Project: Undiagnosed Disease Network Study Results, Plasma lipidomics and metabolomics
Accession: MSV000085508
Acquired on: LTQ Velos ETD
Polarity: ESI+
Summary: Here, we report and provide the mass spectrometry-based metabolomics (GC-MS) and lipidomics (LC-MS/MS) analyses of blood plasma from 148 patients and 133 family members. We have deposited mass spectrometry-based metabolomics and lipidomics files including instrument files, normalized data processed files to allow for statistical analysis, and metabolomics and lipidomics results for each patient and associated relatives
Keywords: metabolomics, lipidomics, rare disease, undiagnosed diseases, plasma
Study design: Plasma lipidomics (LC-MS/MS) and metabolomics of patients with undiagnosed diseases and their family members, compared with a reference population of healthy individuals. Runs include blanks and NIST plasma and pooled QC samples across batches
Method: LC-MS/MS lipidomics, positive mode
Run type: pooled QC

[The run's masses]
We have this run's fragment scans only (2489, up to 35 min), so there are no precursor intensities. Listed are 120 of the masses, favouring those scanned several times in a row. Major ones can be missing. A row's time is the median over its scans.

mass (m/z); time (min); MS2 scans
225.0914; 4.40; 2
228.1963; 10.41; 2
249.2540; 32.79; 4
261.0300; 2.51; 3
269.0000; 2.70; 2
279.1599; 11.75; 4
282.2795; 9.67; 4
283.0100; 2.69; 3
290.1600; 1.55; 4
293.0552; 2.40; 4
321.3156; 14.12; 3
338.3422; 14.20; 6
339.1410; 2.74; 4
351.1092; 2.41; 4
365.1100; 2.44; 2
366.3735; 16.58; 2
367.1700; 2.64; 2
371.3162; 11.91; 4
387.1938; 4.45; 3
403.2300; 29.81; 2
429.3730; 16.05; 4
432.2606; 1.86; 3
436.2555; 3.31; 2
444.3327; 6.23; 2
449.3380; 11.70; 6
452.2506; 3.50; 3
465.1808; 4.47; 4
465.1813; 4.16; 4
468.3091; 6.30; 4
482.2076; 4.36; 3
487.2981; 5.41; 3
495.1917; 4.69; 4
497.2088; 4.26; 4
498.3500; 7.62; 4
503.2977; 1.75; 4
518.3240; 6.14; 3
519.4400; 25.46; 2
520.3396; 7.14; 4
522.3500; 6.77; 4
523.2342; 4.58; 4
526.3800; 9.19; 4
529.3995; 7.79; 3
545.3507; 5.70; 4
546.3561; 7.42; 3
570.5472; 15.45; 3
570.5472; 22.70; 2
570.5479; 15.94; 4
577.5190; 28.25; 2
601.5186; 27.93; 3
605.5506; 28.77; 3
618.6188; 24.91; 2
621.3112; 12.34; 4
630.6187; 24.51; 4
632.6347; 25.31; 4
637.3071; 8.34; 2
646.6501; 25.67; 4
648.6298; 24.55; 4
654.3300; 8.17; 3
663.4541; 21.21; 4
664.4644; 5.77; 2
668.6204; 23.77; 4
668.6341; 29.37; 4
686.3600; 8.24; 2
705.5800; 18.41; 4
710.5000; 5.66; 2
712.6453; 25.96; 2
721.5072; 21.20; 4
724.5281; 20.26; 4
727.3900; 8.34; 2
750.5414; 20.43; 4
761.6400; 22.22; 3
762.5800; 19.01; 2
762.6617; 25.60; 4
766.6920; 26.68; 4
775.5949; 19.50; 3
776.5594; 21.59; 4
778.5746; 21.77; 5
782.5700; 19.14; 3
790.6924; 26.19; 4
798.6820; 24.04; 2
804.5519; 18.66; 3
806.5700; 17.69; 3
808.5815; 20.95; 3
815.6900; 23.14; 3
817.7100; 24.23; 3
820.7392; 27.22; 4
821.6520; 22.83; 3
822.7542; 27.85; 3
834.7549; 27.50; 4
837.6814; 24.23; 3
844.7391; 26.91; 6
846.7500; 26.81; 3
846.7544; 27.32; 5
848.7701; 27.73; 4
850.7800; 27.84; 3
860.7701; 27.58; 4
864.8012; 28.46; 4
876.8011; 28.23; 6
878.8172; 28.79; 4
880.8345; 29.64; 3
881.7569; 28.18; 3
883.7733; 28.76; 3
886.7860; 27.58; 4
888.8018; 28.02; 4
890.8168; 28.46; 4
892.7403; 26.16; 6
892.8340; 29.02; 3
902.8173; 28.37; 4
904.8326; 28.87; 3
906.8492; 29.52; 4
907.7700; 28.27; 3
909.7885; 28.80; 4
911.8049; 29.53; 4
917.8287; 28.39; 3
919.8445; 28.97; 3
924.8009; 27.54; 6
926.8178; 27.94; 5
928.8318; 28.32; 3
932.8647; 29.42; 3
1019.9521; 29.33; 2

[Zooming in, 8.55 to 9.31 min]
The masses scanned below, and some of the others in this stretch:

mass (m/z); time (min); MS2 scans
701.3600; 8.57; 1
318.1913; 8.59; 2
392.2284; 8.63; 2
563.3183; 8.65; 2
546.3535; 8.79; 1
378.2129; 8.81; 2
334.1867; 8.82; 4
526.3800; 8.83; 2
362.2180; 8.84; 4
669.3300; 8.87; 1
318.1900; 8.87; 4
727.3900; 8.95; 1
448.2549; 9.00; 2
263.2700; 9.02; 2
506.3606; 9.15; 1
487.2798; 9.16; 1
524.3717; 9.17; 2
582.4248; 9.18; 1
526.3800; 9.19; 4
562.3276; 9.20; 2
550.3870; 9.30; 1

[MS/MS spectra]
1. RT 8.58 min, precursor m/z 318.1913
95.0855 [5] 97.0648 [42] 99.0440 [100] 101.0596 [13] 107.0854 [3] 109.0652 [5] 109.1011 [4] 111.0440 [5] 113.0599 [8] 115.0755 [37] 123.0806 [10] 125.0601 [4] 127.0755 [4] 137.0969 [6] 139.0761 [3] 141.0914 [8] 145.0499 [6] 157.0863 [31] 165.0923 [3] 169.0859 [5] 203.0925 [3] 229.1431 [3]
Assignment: Likely formula C15H24O6 ([M+NH4]+, ion C15H28NO6+).
Fragment ions: m/z 95.0855 C7H11+; m/z 97.0648 C6H9O+; m/z 99.0440 C5H7O2+; m/z 101.0596 C5H9O2+; m/z 109.0652 C7H9O+; m/z 109.1011 C8H13+; m/z 111.0440 C6H7O2+; m/z 113.0599 C6H9O2+; m/z 115.0755 C6H11O2+; m/z 123.0806 C8H11O+; m/z 125.0601 C7H9O2+; m/z 127.0755 C7H11O2+; m/z 137.0969 C9H13O+; m/z 141.0914 C8H13O2+; m/z 145.0499 C6H9O4+; m/z 157.0863 C8H13O3+; m/z 169.0859 C9H13O3+
Chance of each structure for C15H24O6 [M+NH4]+: CC=COC1C(C2COC(C)(C)O2)OC2OC(C)(C)OC21, p=0.11; none of these, p=0.89

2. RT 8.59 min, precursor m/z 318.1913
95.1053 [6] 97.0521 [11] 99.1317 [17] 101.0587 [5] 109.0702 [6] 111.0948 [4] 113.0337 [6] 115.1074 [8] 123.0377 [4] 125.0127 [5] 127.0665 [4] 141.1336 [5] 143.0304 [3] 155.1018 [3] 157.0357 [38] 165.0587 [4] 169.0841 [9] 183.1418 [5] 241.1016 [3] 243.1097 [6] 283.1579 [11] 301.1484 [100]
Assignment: Composition C15H28NO6+; not identified further. This scan alone may not settle the call.

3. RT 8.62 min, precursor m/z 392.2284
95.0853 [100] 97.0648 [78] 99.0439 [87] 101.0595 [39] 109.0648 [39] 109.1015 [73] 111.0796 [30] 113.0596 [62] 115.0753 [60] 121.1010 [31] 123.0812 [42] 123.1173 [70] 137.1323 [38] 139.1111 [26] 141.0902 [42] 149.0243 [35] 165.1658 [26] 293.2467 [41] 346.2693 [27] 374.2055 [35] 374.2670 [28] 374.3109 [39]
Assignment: Ranked ion formulas (unconfirmed): C18H34NO8+, score 0.58. Top candidate: [M+NH4]+ of C18H30O8. Under C18H34NO8+: assigned ions: 149.0243 C8H5O3+, 141.0902 C8H13O2+, 139.1111 C9H15O+, 137.1323 C10H17+, 123.1173 C9H15+, 123.0812 C8H11O+, 121.1010 C9H13+, 115.0753 C6H11O2+, 113.0596 C6H9O2+, 111.0796 C7H11O+, 109.1015 C8H13+, 109.0648 C7H9O+, 101.0595 C5H9O2+, 99.0439 C5H7O2+, 97.0648 C6H9O+, 95.0853 C7H11+.

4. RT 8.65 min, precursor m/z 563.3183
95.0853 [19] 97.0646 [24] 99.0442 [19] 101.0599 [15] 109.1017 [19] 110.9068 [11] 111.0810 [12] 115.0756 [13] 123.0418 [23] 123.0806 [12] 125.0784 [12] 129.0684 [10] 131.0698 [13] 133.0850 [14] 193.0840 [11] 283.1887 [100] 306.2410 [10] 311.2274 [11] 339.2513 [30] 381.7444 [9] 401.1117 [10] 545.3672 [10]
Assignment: Ranked ion formulas (unconfirmed): C29H48NaO9+, score 0.09. Small ions: 123.0806 C8H11O+, 115.0756 C6H11O2+, 111.0810 C7H11O+, 109.1017 C8H13+, 101.0599 C5H9O2+, 99.0442 C5H7O2+, 95.0853 C7H11+.

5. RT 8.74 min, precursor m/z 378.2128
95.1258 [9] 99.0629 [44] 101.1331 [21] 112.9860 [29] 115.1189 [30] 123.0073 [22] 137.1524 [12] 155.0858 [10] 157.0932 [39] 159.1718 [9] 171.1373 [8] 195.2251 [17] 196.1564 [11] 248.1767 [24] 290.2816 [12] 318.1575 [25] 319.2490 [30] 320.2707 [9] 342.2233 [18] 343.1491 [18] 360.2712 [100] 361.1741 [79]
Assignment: Small ions: 155.0858 C12H11+, 101.1331 C7H17+.

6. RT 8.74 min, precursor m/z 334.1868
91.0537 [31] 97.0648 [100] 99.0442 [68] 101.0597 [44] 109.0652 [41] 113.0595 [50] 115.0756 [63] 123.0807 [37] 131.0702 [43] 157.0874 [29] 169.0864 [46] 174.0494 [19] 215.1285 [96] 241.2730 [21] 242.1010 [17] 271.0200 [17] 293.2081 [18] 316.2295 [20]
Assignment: Likely formula C15H24O7 ([M+NH4]+, ion C15H28NO7+). This scan alone may not settle the call.
Fragment ions: m/z 91.0537 C7H7+; m/z 97.0648 C6H9O+; m/z 99.0442 C5H7O2+; m/z 101.0597 C5H9O2+; m/z 109.0652 C7H9O+; m/z 113.0595 C6H9O2+; m/z 115.0756 C6H11O2+; m/z 123.0807 C8H11O+; m/z 131.0702 C6H11O3+; m/z 169.0864 C9H13O3+; m/z 215.1285 C11H19O4+

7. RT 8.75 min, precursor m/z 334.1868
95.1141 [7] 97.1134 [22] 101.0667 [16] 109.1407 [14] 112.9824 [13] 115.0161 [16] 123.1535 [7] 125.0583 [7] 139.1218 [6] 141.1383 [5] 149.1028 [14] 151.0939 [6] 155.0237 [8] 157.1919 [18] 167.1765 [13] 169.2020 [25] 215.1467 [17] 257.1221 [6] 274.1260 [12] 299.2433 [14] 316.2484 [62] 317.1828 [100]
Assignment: Composition C15H28NO7+; not identified further. This scan alone may not settle the call.

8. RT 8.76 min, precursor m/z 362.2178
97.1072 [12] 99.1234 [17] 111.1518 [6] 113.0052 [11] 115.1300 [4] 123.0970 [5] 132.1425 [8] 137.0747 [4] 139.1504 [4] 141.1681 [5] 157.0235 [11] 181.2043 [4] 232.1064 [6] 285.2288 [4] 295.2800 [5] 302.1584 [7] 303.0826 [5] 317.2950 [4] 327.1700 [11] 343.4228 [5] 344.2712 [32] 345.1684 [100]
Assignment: Composition C17H32NO7+; not identified further. This scan alone may not settle the call.

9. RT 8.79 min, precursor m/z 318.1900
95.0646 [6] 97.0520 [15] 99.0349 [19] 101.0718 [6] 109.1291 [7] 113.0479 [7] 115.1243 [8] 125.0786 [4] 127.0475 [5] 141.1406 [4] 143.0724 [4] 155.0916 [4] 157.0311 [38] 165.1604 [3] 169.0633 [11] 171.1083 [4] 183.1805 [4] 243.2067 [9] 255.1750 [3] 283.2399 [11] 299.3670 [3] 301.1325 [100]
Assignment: Composition C15H28NO6+; not identified further. This scan alone may not settle the call. Some main peaks are unassigned, so the spectrum may be mixed.

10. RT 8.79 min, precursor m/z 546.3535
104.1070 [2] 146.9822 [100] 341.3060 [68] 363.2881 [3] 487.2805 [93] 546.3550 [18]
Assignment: Likely the lipid LPC 18:0 (C26H54NO7P, [M+Na]+).
Fragment ions: m/z 146.9822 C2H5NaO4P+; m/z 341.3060 C21H41O3+; m/z 487.2805 C23H45NaO7P+ (C3H9N lost); m/z 546.3550 C26H54NNaO7P+ precursor

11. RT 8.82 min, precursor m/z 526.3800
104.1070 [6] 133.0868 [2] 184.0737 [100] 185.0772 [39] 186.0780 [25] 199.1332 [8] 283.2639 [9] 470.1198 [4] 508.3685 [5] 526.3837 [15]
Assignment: Tentative composition C26H55NO7P+. The selected precursor is its M+2 isotope peak.

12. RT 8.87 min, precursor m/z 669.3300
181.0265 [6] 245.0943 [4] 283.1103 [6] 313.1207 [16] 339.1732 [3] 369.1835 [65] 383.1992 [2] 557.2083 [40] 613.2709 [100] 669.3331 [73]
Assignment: Ranked ion formulas (unconfirmed): C41H46N2NaO5+, score 0.39.

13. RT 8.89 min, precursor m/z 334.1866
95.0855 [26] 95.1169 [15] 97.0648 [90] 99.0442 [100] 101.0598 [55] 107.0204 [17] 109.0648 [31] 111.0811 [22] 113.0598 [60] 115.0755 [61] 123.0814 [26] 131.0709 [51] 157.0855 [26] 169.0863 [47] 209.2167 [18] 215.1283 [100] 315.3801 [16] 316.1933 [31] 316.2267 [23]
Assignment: Likely formula C15H24O7 ([M+NH4]+, ion C15H28NO7+). This scan alone may not settle the call.
Fragment ions: m/z 95.0855 C7H11+; m/z 97.0648 C6H9O+; m/z 99.0442 C5H7O2+; m/z 101.0598 C5H9O2+; m/z 109.0648 C7H9O+; m/z 111.0811 C7H11O+; m/z 113.0598 C6H9O2+; m/z 115.0755 C6H11O2+; m/z 123.0814 C8H11O+; m/z 131.0709 C6H11O3+; m/z 157.0855 C8H13O3+; m/z 169.0863 C9H13O3+; m/z 215.1283 C11H19O4+

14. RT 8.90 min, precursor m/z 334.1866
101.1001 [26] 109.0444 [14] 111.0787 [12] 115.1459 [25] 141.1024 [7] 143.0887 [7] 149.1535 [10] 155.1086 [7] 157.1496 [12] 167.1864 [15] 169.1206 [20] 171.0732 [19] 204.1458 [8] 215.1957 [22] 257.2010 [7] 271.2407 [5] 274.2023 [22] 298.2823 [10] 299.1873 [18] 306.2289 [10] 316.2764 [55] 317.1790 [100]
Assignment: Tentative composition C15H28NO7+. This scan alone may not settle the call.

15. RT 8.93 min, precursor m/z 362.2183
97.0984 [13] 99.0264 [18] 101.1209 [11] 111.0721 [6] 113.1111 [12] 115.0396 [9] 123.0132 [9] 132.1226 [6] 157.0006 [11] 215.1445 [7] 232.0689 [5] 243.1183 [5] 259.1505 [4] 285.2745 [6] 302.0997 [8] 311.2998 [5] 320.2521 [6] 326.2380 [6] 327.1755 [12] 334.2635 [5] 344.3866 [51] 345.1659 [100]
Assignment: Composition C17H32NO7+; not identified further. This scan alone may not settle the call.

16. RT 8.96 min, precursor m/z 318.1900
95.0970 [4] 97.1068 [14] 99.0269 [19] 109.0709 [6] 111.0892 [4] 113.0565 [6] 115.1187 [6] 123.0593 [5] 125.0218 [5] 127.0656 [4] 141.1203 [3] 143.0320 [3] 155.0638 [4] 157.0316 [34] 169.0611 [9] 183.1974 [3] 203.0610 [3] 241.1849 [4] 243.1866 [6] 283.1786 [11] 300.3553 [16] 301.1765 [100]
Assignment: Composition C15H28NO6+; not identified further. This scan alone may not settle the call. Some main peaks are unassigned, so the spectrum may be mixed.

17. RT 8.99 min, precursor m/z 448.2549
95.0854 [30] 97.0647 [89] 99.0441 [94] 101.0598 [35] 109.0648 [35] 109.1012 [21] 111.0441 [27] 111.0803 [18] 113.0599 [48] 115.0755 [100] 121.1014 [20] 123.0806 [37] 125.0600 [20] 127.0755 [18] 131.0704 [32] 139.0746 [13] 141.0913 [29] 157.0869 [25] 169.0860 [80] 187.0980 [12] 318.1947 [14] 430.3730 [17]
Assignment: Tentative composition C21H38NO9+.
Fragment ions: m/z 95.0854 C7H11+; m/z 97.0647 C6H9O+; m/z 99.0441 C5H7O2+; m/z 101.0598 C5H9O2+; m/z 109.0648 C7H9O+; m/z 109.1012 C8H13+; m/z 111.0441 C6H7O2+; m/z 111.0803 C7H11O+; m/z 113.0599 C6H9O2+; m/z 115.0755 C6H11O2+; m/z 121.1014 C9H13+; m/z 123.0806 C8H11O+; m/z 125.0600 C7H9O2+; m/z 127.0755 C7H11O2+; m/z 131.0704 C6H11O3+; m/z 139.0746 C8H11O2+; m/z 141.0913 C8H13O2+; m/z 157.0869 C8H13O3+; m/z 169.0860 C9H13O3+

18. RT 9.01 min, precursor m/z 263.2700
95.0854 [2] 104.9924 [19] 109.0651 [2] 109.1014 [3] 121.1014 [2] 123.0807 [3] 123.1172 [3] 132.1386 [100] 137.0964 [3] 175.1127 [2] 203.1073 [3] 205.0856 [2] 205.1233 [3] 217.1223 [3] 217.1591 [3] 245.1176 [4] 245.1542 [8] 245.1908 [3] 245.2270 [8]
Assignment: Tentative composition C14H35N2O2+.
Fragment ions: m/z 132.1386 C7H18NO+

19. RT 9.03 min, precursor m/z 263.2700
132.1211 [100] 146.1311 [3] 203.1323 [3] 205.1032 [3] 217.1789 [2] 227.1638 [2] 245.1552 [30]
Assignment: Tentative composition C14H35N2O2+. This scan alone may not settle the call. Some main peaks are unassigned, so the spectrum may be mixed.

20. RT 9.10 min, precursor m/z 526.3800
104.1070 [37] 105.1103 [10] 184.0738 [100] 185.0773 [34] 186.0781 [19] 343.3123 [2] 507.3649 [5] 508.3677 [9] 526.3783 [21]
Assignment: Tentative composition C26H55NO7P+. Likely class: Glycerophospholipids. The selected precursor is its M+2 isotope peak.

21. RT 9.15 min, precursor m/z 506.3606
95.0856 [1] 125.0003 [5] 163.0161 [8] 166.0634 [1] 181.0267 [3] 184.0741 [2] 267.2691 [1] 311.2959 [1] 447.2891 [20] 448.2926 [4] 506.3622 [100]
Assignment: LPC O-18:2, C26H52NO6P, [M+H]+ (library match). Double-bond position and branching are not determined. (ether lysophosphatidylcholine).
Fragment ions: m/z 125.0003 C2H6O4P+; m/z 163.0161 C5H8O4P+; m/z 181.0267 C5H10O5P+; m/z 184.0741 C5H15NO4P+; m/z 447.2891 C23H44O6P+ (C3H9N lost); m/z 506.3622 C26H53NO6P+ precursor

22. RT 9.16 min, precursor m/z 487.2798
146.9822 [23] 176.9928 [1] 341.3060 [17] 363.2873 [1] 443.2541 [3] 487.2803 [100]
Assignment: Likely formula C23H45O7P ([M+Na]+, ion C23H45NaO7P+). Likely class: Glycerophospholipids.
Fragment ions: m/z 146.9822 C2H5NaO4P+; m/z 341.3060 C21H41O3+; m/z 487.2803 C23H45NaO7P+ precursor
Chance of each structure for C23H45O7P [M+Na]+: CCCCCCCCCCCCCCCCCC(=O)OCC(O)COP1(=O)OCCO1 (in silico), p=0.19; none of these, p=0.81

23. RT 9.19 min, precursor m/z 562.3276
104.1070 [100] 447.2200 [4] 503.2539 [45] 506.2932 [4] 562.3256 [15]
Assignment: Tentatively the lipid LPC 18:0 (C26H54NO7P, [M+K]+).
Fragment ions: m/z 104.1070 C5H14NO+; m/z 503.2539 C23H45KO7P+ (C3H9N lost); m/z 562.3256 C26H54KNO7P+ precursor

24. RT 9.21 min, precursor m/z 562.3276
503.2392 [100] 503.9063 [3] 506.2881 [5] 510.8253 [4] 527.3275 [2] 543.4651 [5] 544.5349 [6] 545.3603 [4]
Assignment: Composition C26H54KNO7P+; not identified further. This scan alone may not settle the call.

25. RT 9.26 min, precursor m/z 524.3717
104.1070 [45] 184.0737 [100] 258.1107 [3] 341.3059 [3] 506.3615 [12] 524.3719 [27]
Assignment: Elutes with scan 23, and the two masses fit one molecule, C26H54NO7P, as [M+K]+ there and [M+H]+ here. Fragments are those of a lysophosphatidylcholine. Mass fits LPC 18:0, C26H54NO7P, as [M+H]+. Branching and the place of the chain on the backbone are not determined.
Fragment ions: m/z 104.1070 C5H14NO+; m/z 184.0737 C5H15NO4P+; m/z 506.3615 C26H53NO6P+ (H2O lost); m/z 524.3719 C26H55NO7P+ precursor

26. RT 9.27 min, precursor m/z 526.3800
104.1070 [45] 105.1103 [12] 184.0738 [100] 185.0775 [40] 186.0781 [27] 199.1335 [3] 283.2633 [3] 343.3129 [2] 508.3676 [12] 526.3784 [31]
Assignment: Tentative composition C26H55NO7P+. The selected precursor is its M+2 isotope peak.

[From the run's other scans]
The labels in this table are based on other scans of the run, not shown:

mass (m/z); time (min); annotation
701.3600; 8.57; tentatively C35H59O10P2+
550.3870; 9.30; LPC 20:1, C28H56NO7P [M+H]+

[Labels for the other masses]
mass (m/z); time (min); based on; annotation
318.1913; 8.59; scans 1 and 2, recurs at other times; probably C15H24O6 [M+NH4]+ (perhaps background, or a peak's tail)
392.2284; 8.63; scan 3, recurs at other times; unlabelled (perhaps background, or a peak's tail)
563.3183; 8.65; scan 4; unlabelled
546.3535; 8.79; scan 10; likely LPC 18:0, C26H54NO7P [M+Na]+
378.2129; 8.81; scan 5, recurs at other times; unlabelled (perhaps background, or a peak's tail)
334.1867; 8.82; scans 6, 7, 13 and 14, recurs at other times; probably C15H24O7 [M+NH4]+ (perhaps background, or a peak's tail)
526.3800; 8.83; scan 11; perhaps an isotope peak of C26H55NO7P+
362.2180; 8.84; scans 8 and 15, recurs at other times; probably C17H32NO7+ (perhaps background, or a peak's tail)
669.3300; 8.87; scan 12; unlabelled
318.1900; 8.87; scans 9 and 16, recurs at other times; probably C15H28NO6+ (the spectrum may be mixed) (perhaps background, or a peak's tail)
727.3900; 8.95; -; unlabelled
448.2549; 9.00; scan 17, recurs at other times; tentatively C21H38NO9+ (perhaps background, or a peak's tail)
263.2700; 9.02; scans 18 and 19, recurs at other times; tentatively C14H35N2O2+ (perhaps background, or a peak's tail)
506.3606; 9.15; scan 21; putatively LPC O-18:2, C26H52NO6P [M+H]+
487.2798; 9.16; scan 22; probably C23H45O7P [M+Na]+
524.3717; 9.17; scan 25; LPC 18:0, C26H54NO7P [M+H]+
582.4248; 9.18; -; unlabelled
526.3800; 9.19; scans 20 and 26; perhaps an isotope peak of C26H55NO7P+
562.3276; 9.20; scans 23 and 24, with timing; probably [M+K]+ of the molecule that gives 524.3717 (LPC 18:0)

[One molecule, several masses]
- At 9.17 min, 2 masses probably come from one molecule, LPC 18:0 (C26H54NO7P): 524.3717 [M+H]+ and 562.3276 [M+K]+.